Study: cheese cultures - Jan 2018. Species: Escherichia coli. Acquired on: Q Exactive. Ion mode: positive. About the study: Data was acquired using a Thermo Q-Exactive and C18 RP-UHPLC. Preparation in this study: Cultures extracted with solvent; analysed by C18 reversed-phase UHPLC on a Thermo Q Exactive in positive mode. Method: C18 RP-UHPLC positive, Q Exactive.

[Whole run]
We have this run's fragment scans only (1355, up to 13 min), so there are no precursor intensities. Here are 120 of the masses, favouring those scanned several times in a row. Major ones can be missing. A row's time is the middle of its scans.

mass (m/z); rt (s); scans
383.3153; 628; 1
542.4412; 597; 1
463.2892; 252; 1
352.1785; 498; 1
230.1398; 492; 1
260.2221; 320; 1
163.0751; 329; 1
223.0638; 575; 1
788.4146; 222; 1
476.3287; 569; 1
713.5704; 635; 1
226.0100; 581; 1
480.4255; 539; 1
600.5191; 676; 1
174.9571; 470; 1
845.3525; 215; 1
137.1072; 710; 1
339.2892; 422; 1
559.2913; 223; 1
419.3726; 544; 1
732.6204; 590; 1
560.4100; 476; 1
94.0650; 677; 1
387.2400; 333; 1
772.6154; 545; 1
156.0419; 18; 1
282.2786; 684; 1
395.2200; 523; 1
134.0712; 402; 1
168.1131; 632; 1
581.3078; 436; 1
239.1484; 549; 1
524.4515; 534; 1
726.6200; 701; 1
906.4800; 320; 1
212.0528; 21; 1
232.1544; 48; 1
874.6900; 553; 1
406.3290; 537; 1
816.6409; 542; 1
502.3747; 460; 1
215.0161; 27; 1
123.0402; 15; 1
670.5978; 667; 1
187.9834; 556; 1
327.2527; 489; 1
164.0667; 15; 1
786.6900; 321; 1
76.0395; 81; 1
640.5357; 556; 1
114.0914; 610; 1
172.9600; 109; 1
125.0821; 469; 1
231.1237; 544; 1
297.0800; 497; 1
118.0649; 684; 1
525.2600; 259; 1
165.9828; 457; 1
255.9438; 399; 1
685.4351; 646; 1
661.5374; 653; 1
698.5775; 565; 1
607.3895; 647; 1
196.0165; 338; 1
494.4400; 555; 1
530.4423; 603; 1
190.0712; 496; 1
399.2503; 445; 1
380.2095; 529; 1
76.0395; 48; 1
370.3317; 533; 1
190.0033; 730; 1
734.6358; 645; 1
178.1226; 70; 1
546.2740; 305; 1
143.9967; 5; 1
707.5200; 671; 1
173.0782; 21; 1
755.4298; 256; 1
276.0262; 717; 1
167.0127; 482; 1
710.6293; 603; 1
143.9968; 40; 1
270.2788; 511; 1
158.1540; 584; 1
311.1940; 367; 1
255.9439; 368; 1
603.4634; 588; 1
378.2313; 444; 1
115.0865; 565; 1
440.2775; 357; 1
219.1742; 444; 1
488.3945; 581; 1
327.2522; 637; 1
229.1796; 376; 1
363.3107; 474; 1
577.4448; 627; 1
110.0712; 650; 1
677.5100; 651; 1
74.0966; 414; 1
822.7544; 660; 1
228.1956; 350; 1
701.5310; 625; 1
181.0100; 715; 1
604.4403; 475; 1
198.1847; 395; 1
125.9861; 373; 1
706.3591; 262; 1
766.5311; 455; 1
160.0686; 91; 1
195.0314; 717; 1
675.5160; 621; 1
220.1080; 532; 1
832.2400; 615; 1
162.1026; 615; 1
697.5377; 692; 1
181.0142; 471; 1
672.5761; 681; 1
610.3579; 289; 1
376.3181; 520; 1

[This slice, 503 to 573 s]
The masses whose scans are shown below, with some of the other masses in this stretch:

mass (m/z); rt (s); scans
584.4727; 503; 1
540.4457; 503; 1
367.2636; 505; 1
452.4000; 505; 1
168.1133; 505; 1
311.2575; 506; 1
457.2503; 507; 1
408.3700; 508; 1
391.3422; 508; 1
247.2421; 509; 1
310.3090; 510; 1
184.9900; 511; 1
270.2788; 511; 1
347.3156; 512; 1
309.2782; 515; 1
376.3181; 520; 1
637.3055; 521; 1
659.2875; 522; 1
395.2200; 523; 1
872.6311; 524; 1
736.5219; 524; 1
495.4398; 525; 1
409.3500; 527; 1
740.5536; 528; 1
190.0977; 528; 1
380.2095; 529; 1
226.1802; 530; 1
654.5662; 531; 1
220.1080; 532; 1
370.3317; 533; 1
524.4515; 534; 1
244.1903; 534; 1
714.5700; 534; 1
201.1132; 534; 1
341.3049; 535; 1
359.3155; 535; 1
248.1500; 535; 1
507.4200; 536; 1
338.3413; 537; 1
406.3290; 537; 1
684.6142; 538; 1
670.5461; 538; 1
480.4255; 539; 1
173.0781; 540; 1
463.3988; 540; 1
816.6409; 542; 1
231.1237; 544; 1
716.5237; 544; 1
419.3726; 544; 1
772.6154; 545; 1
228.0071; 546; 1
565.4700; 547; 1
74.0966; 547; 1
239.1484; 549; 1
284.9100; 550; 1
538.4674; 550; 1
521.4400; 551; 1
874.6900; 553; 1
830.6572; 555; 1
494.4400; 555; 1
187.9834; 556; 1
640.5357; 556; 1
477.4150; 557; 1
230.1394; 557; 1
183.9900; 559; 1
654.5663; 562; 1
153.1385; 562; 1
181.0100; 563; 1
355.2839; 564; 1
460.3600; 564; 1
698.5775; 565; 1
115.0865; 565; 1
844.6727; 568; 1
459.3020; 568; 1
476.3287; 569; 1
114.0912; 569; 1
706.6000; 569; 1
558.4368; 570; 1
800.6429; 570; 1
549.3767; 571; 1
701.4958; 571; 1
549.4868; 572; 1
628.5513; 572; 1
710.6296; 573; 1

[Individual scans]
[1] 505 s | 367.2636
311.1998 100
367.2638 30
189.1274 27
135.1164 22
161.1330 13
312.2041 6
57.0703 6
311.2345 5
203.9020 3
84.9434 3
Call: Best ion formula, uncertain: C25H35O2+.
Peak assignments: 57.0703 C4H9+ | 135.1164 C10H15+ | 161.1330 C12H17+ | 189.1274 C13H17O+ | 311.1998 C21H27O2+ | 367.2638 C25H35O2+ precursor

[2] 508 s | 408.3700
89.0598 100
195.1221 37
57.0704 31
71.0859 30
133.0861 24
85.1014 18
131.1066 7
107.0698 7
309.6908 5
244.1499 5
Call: Tentatively 2-[2-[2-(2-tetradecoxyethoxy)ethoxy]ethoxy]ethanol, CCCCCCCCCCCCCCOCCOCCOCCOCCO or a related isomer (C22H46O5, [M+NH4]+). Likely class: Organooxygen compounds.
Peak assignments: 57.0704 C4H9+ | 71.0859 C5H11+ | 85.1014 C6H13+ | 107.0698 C4H11O3+ | 131.1066 C7H15O2+ | 195.1221 C8H19O5+

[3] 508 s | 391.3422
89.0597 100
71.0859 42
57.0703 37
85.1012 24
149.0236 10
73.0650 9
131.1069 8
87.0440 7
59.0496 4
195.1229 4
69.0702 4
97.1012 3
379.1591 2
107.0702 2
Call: Comes out with scan 2, and together they fit one molecule, C22H46O5, as [M+NH4]+ there and [M+H]+ here. That would make the ion C22H47O5+.
Peak assignments: 57.0703 C4H9+ | 69.0702 C5H9+ | 71.0859 C5H11+ | 73.0650 C4H9O+ | 85.1012 C6H13+ | 87.0440 C4H7O2+ | 97.1012 C7H13+ | 107.0702 C4H11O3+ | 195.1229 C8H19O5+

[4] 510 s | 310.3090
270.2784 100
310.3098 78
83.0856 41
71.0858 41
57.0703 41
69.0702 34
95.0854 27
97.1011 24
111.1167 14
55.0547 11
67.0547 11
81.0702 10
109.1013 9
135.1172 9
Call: C20H40NO+; most likely C20H39NO as [M+H]+. No structure assigned.
Peak assignments: 55.0547 C4H7+ | 57.0703 C4H9+ | 67.0547 C5H7+ | 69.0702 C5H9+ | 71.0858 C5H11+ | 81.0702 C6H9+ | 83.0856 C6H11+ | 95.0854 C7H11+ | 97.1011 C7H13+ | 109.1013 C8H13+ | 111.1167 C8H15+ | 135.1172 C10H15+ | 270.2784 C17H36NO+ | 310.3098 C20H40NO+ precursor

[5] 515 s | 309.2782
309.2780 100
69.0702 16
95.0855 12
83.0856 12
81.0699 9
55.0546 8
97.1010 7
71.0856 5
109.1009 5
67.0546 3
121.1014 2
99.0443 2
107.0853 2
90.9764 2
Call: The ion is C20H37O2+.
Peak assignments: 55.0546 C4H7+ | 67.0546 C5H7+ | 69.0702 C5H9+ | 71.0856 C5H11+ | 81.0699 C6H9+ | 83.0856 C6H11+ | 95.0855 C7H11+ | 97.1010 C7H13+ | 99.0443 C5H7O2+ | 107.0853 C8H11+ | 109.1009 C8H13+ | 121.1014 C9H13+ | 309.2780 C20H37O2+ precursor

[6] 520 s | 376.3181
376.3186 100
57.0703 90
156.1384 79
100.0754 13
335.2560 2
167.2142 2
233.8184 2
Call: The ion is C22H43NNaO2+. Another ion of the same compound would help confirm this.
Peak assignments: 57.0703 C4H9+ | 100.0754 C5H10NO+ | 156.1384 C9H18NO+ | 376.3186 C22H43NNaO2+ precursor

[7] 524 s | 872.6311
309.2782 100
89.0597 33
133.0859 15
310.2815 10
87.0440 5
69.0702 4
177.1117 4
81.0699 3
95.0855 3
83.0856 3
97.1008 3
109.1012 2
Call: C44H90NO15+; most likely C44H86O15 as [M+NH4]+. No structure assigned.
Candidates for C44H86O15 [M+NH4]+, with the chance of each: CCCCCCCCC=CCCCCCCCC(=O)OCCOCCOCCOCCOCCOCCOCCOCCOCCOCCOCCOCCOCCO (in silico), p=20% | none of these, p=80%
Peak assignments: 69.0702 C5H9+ | 87.0440 C4H7O2+ | 89.0597 C4H9O2+ | 133.0859 C6H13O3+ | 309.2782 C20H37O2+

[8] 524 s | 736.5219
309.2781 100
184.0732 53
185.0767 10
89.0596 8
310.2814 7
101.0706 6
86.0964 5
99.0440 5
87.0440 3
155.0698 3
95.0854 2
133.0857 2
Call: Small ions: 101.0706 C4H9N2O+, 89.0596 C4H9O2+, 86.0964 C5H12N+.

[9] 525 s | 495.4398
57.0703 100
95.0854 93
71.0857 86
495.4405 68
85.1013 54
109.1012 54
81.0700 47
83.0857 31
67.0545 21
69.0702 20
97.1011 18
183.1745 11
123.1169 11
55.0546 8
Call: The ion is C31H59O4+. Likely class: Glycerolipids. May be an in-source fragment.
Peak assignments: 55.0546 C4H7+ | 57.0703 C4H9+ | 67.0545 C5H7+ | 69.0702 C5H9+ | 71.0857 C5H11+ | 81.0700 C6H9+ | 83.0857 C6H11+ | 85.1013 C6H13+ | 95.0854 C7H11+ | 97.1011 C7H13+ | 109.1012 C8H13+ | 123.1169 C9H15+ | 183.1745 C12H23O+ | 495.4405 C31H59O4+ precursor

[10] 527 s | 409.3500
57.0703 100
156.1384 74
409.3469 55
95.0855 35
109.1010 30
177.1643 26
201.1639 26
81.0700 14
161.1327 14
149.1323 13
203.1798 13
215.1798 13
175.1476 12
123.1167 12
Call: Small ions: 161.1327 C12H17+, 156.1384 C9H18NO+, 149.1323 C11H17+, 123.1167 C9H15+, 109.1010 C8H13+, 95.0855 C7H11+, 81.0700 C6H9+, 57.0703 C4H9+.

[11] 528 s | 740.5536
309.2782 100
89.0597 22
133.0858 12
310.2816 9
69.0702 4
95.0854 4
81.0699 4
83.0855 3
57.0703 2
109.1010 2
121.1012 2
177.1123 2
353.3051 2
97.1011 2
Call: C38H78NO12+; most likely C38H74O12 as [M+NH4]+. No structure assigned. Likely class: Fatty Acyls.
Candidates for C38H74O12 [M+NH4]+, with the chance of each: CCCCCCCCC=CCCCCCCCC(=O)OCCOCCOCCOCCOCCOCCOCCOCCOCCOCCO (in silico), p=22% | none of these, p=78%
Peak assignments: 69.0702 C5H9+ | 89.0597 C4H9O2+ | 133.0858 C6H13O3+ | 309.2782 C20H37O2+

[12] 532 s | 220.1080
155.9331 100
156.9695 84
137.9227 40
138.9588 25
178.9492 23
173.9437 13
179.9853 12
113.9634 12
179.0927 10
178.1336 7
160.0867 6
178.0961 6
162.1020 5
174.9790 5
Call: Small ions: 162.1020 C9H12N3+, 160.0867 C9H10N3+.

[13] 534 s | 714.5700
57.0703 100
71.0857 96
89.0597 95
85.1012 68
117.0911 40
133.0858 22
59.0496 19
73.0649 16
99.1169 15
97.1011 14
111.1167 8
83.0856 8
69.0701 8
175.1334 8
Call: C37H80NO11+; most likely C37H76O11 as [M+NH4]+. No structure assigned. Likely class: Organooxygen compounds.
Peak assignments: 57.0703 C4H9+ | 59.0496 C3H7O+ | 69.0701 C5H9+ | 71.0857 C5H11+ | 73.0649 C4H9O+ | 83.0856 C6H11+ | 85.1012 C6H13+ | 97.1011 C7H13+ | 99.1169 C7H15+ | 111.1167 C8H15+ | 117.0911 C6H13O2+ | 175.1334 C9H19O3+

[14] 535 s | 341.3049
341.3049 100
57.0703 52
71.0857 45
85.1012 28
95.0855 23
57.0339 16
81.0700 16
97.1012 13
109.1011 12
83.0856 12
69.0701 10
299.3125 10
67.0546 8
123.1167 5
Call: The ion is C21H41O3+. Likely class: Glycerolipids.
Peak assignments: 57.0339 C3H5O+ | 57.0703 C4H9+ | 67.0546 C5H7+ | 69.0701 C5H9+ | 71.0857 C5H11+ | 81.0700 C6H9+ | 83.0856 C6H11+ | 85.1012 C6H13+ | 95.0855 C7H11+ | 97.1012 C7H13+ | 109.1011 C8H13+ | 123.1167 C9H15+ | 341.3049 C21H41O3+ precursor

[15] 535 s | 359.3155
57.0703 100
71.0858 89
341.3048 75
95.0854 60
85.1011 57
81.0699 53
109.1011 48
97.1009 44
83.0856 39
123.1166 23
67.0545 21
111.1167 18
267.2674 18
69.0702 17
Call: [M+H]+ of MG 18:0, C21H42O4; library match, given at the level the spectrum supports. Class: monoacylglycerol.
Peak assignments: 57.0703 C4H9+ | 67.0545 C5H7+ | 69.0702 C5H9+ | 71.0858 C5H11+ | 81.0699 C6H9+ | 83.0856 C6H11+ | 85.1011 C6H13+ | 95.0854 C7H11+ | 97.1009 C7H13+ | 109.1011 C8H13+ | 111.1167 C8H15+ | 123.1166 C9H15+ | 267.2674 C18H35O+ | 341.3048 C21H41O3+

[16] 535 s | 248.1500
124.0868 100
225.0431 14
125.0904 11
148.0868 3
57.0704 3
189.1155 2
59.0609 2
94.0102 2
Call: Best ion formula, uncertain: C12H18N5O+. Another ion of the same compound would help confirm this.
Peak assignments: 124.0868 C6H10N3+

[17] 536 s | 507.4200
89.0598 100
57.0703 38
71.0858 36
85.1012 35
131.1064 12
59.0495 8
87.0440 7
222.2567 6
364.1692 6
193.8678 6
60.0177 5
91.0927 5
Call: The ion is best explained as C35H55O2+.
Peak assignments: 57.0703 C4H9+ | 59.0495 C3H7O+ | 71.0858 C5H11+ | 85.1012 C6H13+ | 87.0440 C4H7O2+ | 131.1064 C7H15O2+

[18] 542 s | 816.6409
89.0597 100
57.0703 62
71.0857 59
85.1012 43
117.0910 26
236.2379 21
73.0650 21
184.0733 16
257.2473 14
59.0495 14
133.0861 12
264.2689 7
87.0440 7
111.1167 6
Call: The ion is C42H90NO13+. Likely class: Organooxygen compounds.
Peak assignments: 57.0703 C4H9+ | 59.0495 C3H7O+ | 71.0857 C5H11+ | 73.0650 C4H9O+ | 85.1012 C6H13+ | 87.0440 C4H7O2+ | 89.0597 C4H9O2+ | 111.1167 C8H15+ | 117.0910 C6H13O2+ | 133.0861 C6H13O3+ | 236.2379 C16H30N+ | 257.2473 C16H33O2+ | 264.2689 C18H34N+

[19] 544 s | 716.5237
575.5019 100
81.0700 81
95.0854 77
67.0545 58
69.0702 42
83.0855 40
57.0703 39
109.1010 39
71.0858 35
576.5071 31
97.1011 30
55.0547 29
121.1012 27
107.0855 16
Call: The ion is C39H75NO8P+. Likely class: Glycerophospholipids.
Peak assignments: 55.0547 C4H7+ | 57.0703 C4H9+ | 67.0545 C5H7+ | 69.0702 C5H9+ | 71.0858 C5H11+ | 81.0700 C6H9+ | 83.0855 C6H11+ | 95.0854 C7H11+ | 97.1011 C7H13+ | 107.0855 C8H11+ | 109.1010 C8H13+ | 121.1012 C9H13+ | 575.5019 C37H67O4+

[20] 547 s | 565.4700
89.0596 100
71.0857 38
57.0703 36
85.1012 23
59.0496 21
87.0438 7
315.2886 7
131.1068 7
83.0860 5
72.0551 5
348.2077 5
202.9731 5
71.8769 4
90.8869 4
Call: C31H65O8+; most likely C31H64O8 as [M+H]+. No structure assigned. Likely class: Organooxygen compounds.
Candidates for C31H64O8 [M+H]+, with the chance of each: CCCCCCCCCCCCCOCC(C)OCC(C)OCC(C)OCC(C)OCCOCCOCCO, p=22% | CCCCCCCCCCCCOCC(C)OCC(C)OCC(C)OCC(C)OCC(C)OCCOCCO, p=9% | CCCCCCCCCCCCCCOCC(C)OCC(C)OCC(C)OCCOCCOCCOCCO, p=4% | CCCCCCCCCCCCCCCOCC(C)OCC(C)OCCOCCOCCOCCOCCO, p=3% | none of these, p=62%
Peak assignments: 57.0703 C4H9+ | 59.0496 C3H7O+ | 71.0857 C5H11+ | 83.0860 C6H11+ | 85.1012 C6H13+ | 87.0438 C4H7O2+ | 131.1068 C7H15O2+ | 315.2886 C19H39O3+

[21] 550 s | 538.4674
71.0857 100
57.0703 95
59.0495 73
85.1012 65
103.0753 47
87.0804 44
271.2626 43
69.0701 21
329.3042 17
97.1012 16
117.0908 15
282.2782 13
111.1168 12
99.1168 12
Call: Tentatively CCCCCCCCCCCCCOCC(C)OCC(C)OCC(C)OCC(C)OCCOCCO or a related isomer (C29H60O7, [M+NH4]+). Likely class: Organooxygen compounds.
Peak assignments: 57.0703 C4H9+ | 59.0495 C3H7O+ | 69.0701 C5H9+ | 71.0857 C5H11+ | 85.1012 C6H13+ | 87.0804 C5H11O+ | 97.1012 C7H13+ | 99.1168 C7H15+ | 103.0753 C5H11O2+ | 111.1168 C8H15+ | 117.0908 C6H13O2+ | 271.2626 C17H35O2+ | 282.2782 C18H36NO+

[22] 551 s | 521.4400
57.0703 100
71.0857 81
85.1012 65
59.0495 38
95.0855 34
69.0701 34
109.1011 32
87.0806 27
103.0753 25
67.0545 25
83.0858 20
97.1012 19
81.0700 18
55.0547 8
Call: Elutes with scan 21, and together they fit one molecule, C29H60O7, as [M+NH4]+ there and [M+H]+ here. The ion is then C29H61O7+.
Peak assignments: 55.0547 C4H7+ | 57.0703 C4H9+ | 59.0495 C3H7O+ | 67.0545 C5H7+ | 69.0701 C5H9+ | 71.0857 C5H11+ | 81.0700 C6H9+ | 83.0858 C6H11+ | 85.1012 C6H13+ | 87.0806 C5H11O+ | 95.0855 C7H11+ | 97.1012 C7H13+ | 103.0753 C5H11O2+ | 109.1011 C8H13+

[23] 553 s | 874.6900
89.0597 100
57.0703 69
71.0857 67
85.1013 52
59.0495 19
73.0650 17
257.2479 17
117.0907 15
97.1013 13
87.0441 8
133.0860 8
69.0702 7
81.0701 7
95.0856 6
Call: Small ions: 133.0860 C6H13O3+, 97.1013 C7H13+, 95.0856 C7H11+, 89.0597 C4H9O2+, 87.0441 C4H7O2+, 85.1013 C6H13+, 81.0701 C6H9+, 73.0650 C4H9O+, 71.0857 C5H11+, 69.0702 C5H9+, 59.0495 C3H7O+, 57.0703 C4H9+.

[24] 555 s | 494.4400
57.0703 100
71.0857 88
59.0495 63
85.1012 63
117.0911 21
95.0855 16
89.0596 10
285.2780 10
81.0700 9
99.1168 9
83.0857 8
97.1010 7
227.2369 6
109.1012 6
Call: C27H60NO6+; most likely C27H56O6 as [M+NH4]+. No structure assigned.
Candidates for C27H56O6 [M+NH4]+, with the chance of each: CCCCCCCCCCCCOCC(C)OCC(C)OCC(C)OCC(C)OCC(C)O (in silico), p=19% | CCCCCCCCCCCCOC(C)COC(C)COC(C)COC(C)COC(C)CO, p=12% | none of these, p=69%
Peak assignments: 57.0703 C4H9+ | 59.0495 C3H7O+ | 71.0857 C5H11+ | 81.0700 C6H9+ | 83.0857 C6H11+ | 85.1012 C6H13+ | 95.0855 C7H11+ | 97.1010 C7H13+ | 99.1168 C7H15+ | 109.1012 C8H13+ | 117.0911 C6H13O2+ | 227.2369 C15H31O+

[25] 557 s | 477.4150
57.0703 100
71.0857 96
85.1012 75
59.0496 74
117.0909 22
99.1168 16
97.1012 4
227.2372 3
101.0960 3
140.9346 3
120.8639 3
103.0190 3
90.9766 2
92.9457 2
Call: Appears at about the same time as scan 24, and together they fit one molecule, C27H56O6, as [M+NH4]+ there and [M+H]+ here. The ion is then C27H57O6+.
Peak assignments: 57.0703 C4H9+ | 59.0496 C3H7O+ | 71.0857 C5H11+ | 85.1012 C6H13+ | 99.1168 C7H15+ | 117.0909 C6H13O2+

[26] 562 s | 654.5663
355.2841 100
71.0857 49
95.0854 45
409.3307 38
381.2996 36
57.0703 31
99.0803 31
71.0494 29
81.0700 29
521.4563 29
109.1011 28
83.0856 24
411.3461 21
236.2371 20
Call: The ion is C39H76NO6+. Likely class: Glycerolipids.
Peak assignments: 57.0703 C4H9+ | 71.0494 C4H7O+ | 71.0857 C5H11+ | 81.0700 C6H9+ | 83.0856 C6H11+ | 95.0854 C7H11+ | 99.0803 C6H11O+ | 109.1011 C8H13+ | 236.2371 C16H30N+ | 355.2841 C21H39O4+ | 381.2996 C23H41O4+ | 409.3307 C25H45O4+ | 411.3461 C25H47O4+ | 521.4563 C33H61O4+

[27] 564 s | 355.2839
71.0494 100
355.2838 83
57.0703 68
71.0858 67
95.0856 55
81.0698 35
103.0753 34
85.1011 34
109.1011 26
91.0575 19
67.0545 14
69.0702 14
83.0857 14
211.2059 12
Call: The ion is C21H39O4+. May be an in-source fragment.
Peak assignments: 57.0703 C4H9+ | 67.0545 C5H7+ | 69.0702 C5H9+ | 71.0494 C4H7O+ | 71.0858 C5H11+ | 81.0698 C6H9+ | 83.0857 C6H11+ | 85.1011 C6H13+ | 95.0856 C7H11+ | 103.0753 C5H11O2+ | 109.1011 C8H13+ | 211.2059 C14H27O+ | 355.2838 C21H39O4+ precursor

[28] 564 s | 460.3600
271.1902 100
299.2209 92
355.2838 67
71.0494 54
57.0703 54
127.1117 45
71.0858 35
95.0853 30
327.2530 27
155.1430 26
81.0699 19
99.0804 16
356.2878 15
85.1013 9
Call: C25H50NO6+; most likely C25H46O6 as [M+NH4]+. No structure assigned. Likely class: Glycerolipids.
Peak assignments: 57.0703 C4H9+ | 71.0494 C4H7O+ | 71.0858 C5H11+ | 81.0699 C6H9+ | 85.1013 C6H13+ | 95.0853 C7H11+ | 99.0804 C6H11O+ | 127.1117 C8H15O+ | 155.1430 C10H19O+ | 271.1902 C15H27O4+ | 299.2209 C17H31O4+ | 327.2530 C19H35O4+ | 355.2838 C21H39O4+

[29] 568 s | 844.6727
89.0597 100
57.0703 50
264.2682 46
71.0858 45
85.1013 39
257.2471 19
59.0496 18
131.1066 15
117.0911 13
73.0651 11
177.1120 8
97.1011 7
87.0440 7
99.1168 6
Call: The ion is C44H94NO13+. Likely class: Organooxygen compounds.
Peak assignments: 57.0703 C4H9+ | 59.0496 C3H7O+ | 71.0858 C5H11+ | 73.0651 C4H9O+ | 85.1013 C6H13+ | 87.0440 C4H7O2+ | 97.1011 C7H13+ | 99.1168 C7H15+ | 117.0911 C6H13O2+ | 131.1066 C7H15O2+ | 257.2471 C16H33O2+ | 264.2682 C18H34N+

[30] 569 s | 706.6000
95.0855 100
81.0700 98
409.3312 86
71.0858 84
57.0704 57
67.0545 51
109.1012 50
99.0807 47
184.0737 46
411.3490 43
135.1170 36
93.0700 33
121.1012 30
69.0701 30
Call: Lipid: TG 40:3 (C43H76O6, [M+NH4]+).
Peak assignments: 57.0704 C4H9+ | 67.0545 C5H7+ | 69.0701 C5H9+ | 71.0858 C5H11+ | 81.0700 C6H9+ | 93.0700 C7H9+ | 95.0855 C7H11+ | 99.0807 C6H11O+ | 109.1012 C8H13+ | 121.1012 C9H13+ | 135.1170 C10H15+ | 409.3312 C25H45O4+

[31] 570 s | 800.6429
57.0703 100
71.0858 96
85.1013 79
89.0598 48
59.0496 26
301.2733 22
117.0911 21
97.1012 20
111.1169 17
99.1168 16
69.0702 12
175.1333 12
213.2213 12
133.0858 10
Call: C42H90NO12+; most likely C42H86O12 as [M+NH4]+. No structure assigned.
Peak assignments: 57.0703 C4H9+ | 59.0496 C3H7O+ | 69.0702 C5H9+ | 71.0858 C5H11+ | 85.1013 C6H13+ | 97.1012 C7H13+ | 99.1168 C7H15+ | 111.1169 C8H15+ | 117.0911 C6H13O2+ | 175.1333 C9H19O3+ | 213.2213 C14H29O+ | 301.2733 C18H37O3+

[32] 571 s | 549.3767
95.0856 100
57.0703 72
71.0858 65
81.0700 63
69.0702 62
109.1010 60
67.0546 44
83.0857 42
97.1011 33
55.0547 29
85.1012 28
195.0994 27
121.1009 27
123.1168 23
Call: Ranked ion formulas (unconfirmed): C32H53O7+, score 0.52. Top candidate: [M+H]+ of C32H52O7. Assuming C32H53O7+: assigned ions: 123.1168 C9H15+, 121.1009 C9H13+, 109.1010 C8H13+, 97.1011 C7H13+, 95.0856 C7H11+, 85.1012 C6H13+, 83.0857 C6H11+, 81.0700 C6H9+, 71.0858 C5H11+, 69.0702 C5H9+, 67.0546 C5H7+, 57.0703 C4H9+, 55.0547 C4H7+.

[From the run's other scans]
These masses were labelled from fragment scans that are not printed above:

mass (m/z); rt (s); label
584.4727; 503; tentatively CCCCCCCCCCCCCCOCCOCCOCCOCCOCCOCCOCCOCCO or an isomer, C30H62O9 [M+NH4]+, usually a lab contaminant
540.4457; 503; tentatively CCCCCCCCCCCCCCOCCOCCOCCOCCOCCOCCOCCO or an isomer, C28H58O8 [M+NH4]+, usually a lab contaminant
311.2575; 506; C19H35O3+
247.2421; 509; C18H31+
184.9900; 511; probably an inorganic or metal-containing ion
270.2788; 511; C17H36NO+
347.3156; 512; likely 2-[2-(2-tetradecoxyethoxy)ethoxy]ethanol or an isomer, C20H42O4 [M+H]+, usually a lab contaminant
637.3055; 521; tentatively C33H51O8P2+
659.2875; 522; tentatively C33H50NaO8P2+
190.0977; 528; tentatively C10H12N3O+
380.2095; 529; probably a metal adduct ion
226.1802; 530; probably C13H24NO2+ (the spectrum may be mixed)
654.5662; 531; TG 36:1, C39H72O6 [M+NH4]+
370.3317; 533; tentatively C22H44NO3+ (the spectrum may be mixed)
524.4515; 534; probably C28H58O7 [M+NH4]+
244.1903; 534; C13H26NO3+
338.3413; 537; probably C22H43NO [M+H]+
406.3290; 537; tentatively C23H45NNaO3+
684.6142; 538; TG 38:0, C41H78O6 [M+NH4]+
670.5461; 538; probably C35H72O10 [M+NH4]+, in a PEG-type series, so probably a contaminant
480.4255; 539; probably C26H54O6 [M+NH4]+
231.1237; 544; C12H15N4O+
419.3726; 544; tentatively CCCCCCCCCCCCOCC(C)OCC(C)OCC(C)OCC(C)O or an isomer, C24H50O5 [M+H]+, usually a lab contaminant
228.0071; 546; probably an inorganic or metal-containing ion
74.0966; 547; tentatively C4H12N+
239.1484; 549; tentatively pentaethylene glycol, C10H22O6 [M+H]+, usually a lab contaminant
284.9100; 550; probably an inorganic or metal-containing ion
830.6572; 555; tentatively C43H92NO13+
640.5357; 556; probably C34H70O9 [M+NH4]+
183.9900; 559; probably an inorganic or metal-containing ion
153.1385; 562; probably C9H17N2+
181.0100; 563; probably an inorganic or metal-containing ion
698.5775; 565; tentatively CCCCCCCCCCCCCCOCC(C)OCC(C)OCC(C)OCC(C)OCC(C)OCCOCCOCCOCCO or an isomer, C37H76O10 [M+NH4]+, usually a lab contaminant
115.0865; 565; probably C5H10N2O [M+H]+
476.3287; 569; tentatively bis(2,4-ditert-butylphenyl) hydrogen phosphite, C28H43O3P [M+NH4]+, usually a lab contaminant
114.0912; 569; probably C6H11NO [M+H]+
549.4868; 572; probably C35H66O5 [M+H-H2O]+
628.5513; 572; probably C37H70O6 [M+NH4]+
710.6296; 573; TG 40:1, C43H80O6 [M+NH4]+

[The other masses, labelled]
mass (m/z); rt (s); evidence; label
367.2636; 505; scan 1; tentatively C25H35O2+
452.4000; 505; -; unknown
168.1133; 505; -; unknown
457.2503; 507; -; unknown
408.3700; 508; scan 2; tentatively 2-[2-[2-(2-tetradecoxyethoxy)ethoxy]ethoxy]ethanol or an isomer, C22H46O5 [M+NH4]+, usually a lab contaminant
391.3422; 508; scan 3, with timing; probably [M+H]+ of the molecule that gives 408.3700 (C22H46O5), usually a lab contaminant
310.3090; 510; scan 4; probably C20H39NO [M+H]+
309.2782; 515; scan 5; C20H37O2+
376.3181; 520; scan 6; probably C22H43NNaO2+
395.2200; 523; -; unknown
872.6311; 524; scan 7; probably C44H86O15 [M+NH4]+
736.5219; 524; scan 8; unknown
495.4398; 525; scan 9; C31H59O4+
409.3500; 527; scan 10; unknown
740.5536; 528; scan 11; probably C38H74O12 [M+NH4]+
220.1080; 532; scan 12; unknown
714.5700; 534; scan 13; probably C37H76O11 [M+NH4]+, in a PEG-type series, so probably a contaminant
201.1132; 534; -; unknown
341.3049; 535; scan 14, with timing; probably [M+H-H2O]+ of the molecule that gives 359.3155 (putatively MG 18:0)
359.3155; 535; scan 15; putatively MG 18:0, C21H42O4 [M+H]+
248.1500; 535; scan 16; tentatively C12H18N5O+
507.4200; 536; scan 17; C35H55O2+
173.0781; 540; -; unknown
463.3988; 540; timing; probably [M+H]+ of the molecule that gives 480.4255 (C26H54O6)
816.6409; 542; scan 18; C42H90NO13+
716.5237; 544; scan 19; C39H75NO8P+
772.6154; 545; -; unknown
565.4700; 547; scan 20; probably C31H64O8 [M+H]+
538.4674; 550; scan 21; tentatively CCCCCCCCCCCCCOCC(C)OCC(C)OCC(C)OCC(C)OCCOCCO or an isomer, C29H60O7 [M+NH4]+, usually a lab contaminant
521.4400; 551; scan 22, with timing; probably [M+H]+ of the molecule that gives 538.4674 (tentatively CCCCCCCCCCCCCOCC(C)OCC(C)OCC(C)OCC(C)OCCOCCO or an isomer), usually a lab contaminant
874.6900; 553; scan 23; unknown
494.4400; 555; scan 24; probably C27H56O6 [M+NH4]+, in a PEG-type series, so probably a contaminant
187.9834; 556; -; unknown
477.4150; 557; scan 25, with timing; probably [M+H]+ of the molecule that gives 494.4400 (C27H56O6), in a PEG-type series, so probably a contaminant
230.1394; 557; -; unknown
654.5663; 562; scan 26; C39H76NO6+
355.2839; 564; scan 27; C21H39O4+
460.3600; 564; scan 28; probably C25H46O6 [M+NH4]+
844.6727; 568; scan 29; C44H94NO13+
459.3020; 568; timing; probably [M+H]+ of the molecule that gives 476.3287 (C28H43O3P), usually a lab contaminant
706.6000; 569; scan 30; TG 40:3, C43H76O6 [M+NH4]+
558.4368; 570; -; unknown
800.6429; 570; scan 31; probably C42H86O12 [M+NH4]+
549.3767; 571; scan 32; unknown
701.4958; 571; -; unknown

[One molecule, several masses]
- At 508 s, 2 masses probably come from one molecule, tentatively 2-[2-[2-(2-tetradecoxyethoxy)ethoxy]ethoxy]ethanol or an isomer (C22H46O5), usually a lab contaminant: 408.3700 [M+NH4]+ and 391.3422 [M+H]+.
- At 535 s, 2 masses probably come from one molecule, putatively MG 18:0 (C21H42O4): 359.3155 [M+H]+ and 341.3049 [M+H-H2O]+.
- At 539 s, 2 masses probably come from one molecule, C26H54O6: 480.4255 [M+NH4]+ and 463.3988 [M+H]+.
- At 550 s, 2 masses probably come from one molecule, tentatively CCCCCCCCCCCCCOCC(C)OCC(C)OCC(C)OCC(C)OCCOCCO or an isomer (C29H60O7), usually a lab contaminant: 538.4674 [M+NH4]+ and 521.4400 [M+H]+.
- At 555 s, 2 masses probably come from one molecule, C27H56O6, in a PEG-type series, so probably a contaminant: 494.4400 [M+NH4]+ and 477.4150 [M+H]+.
- At 569 s, 2 masses probably come from one molecule, tentatively bis(2,4-ditert-butylphenyl) hydrogen phosphite (C28H43O3P), usually a lab contaminant: 476.3287 [M+NH4]+ and 459.3020 [M+H]+.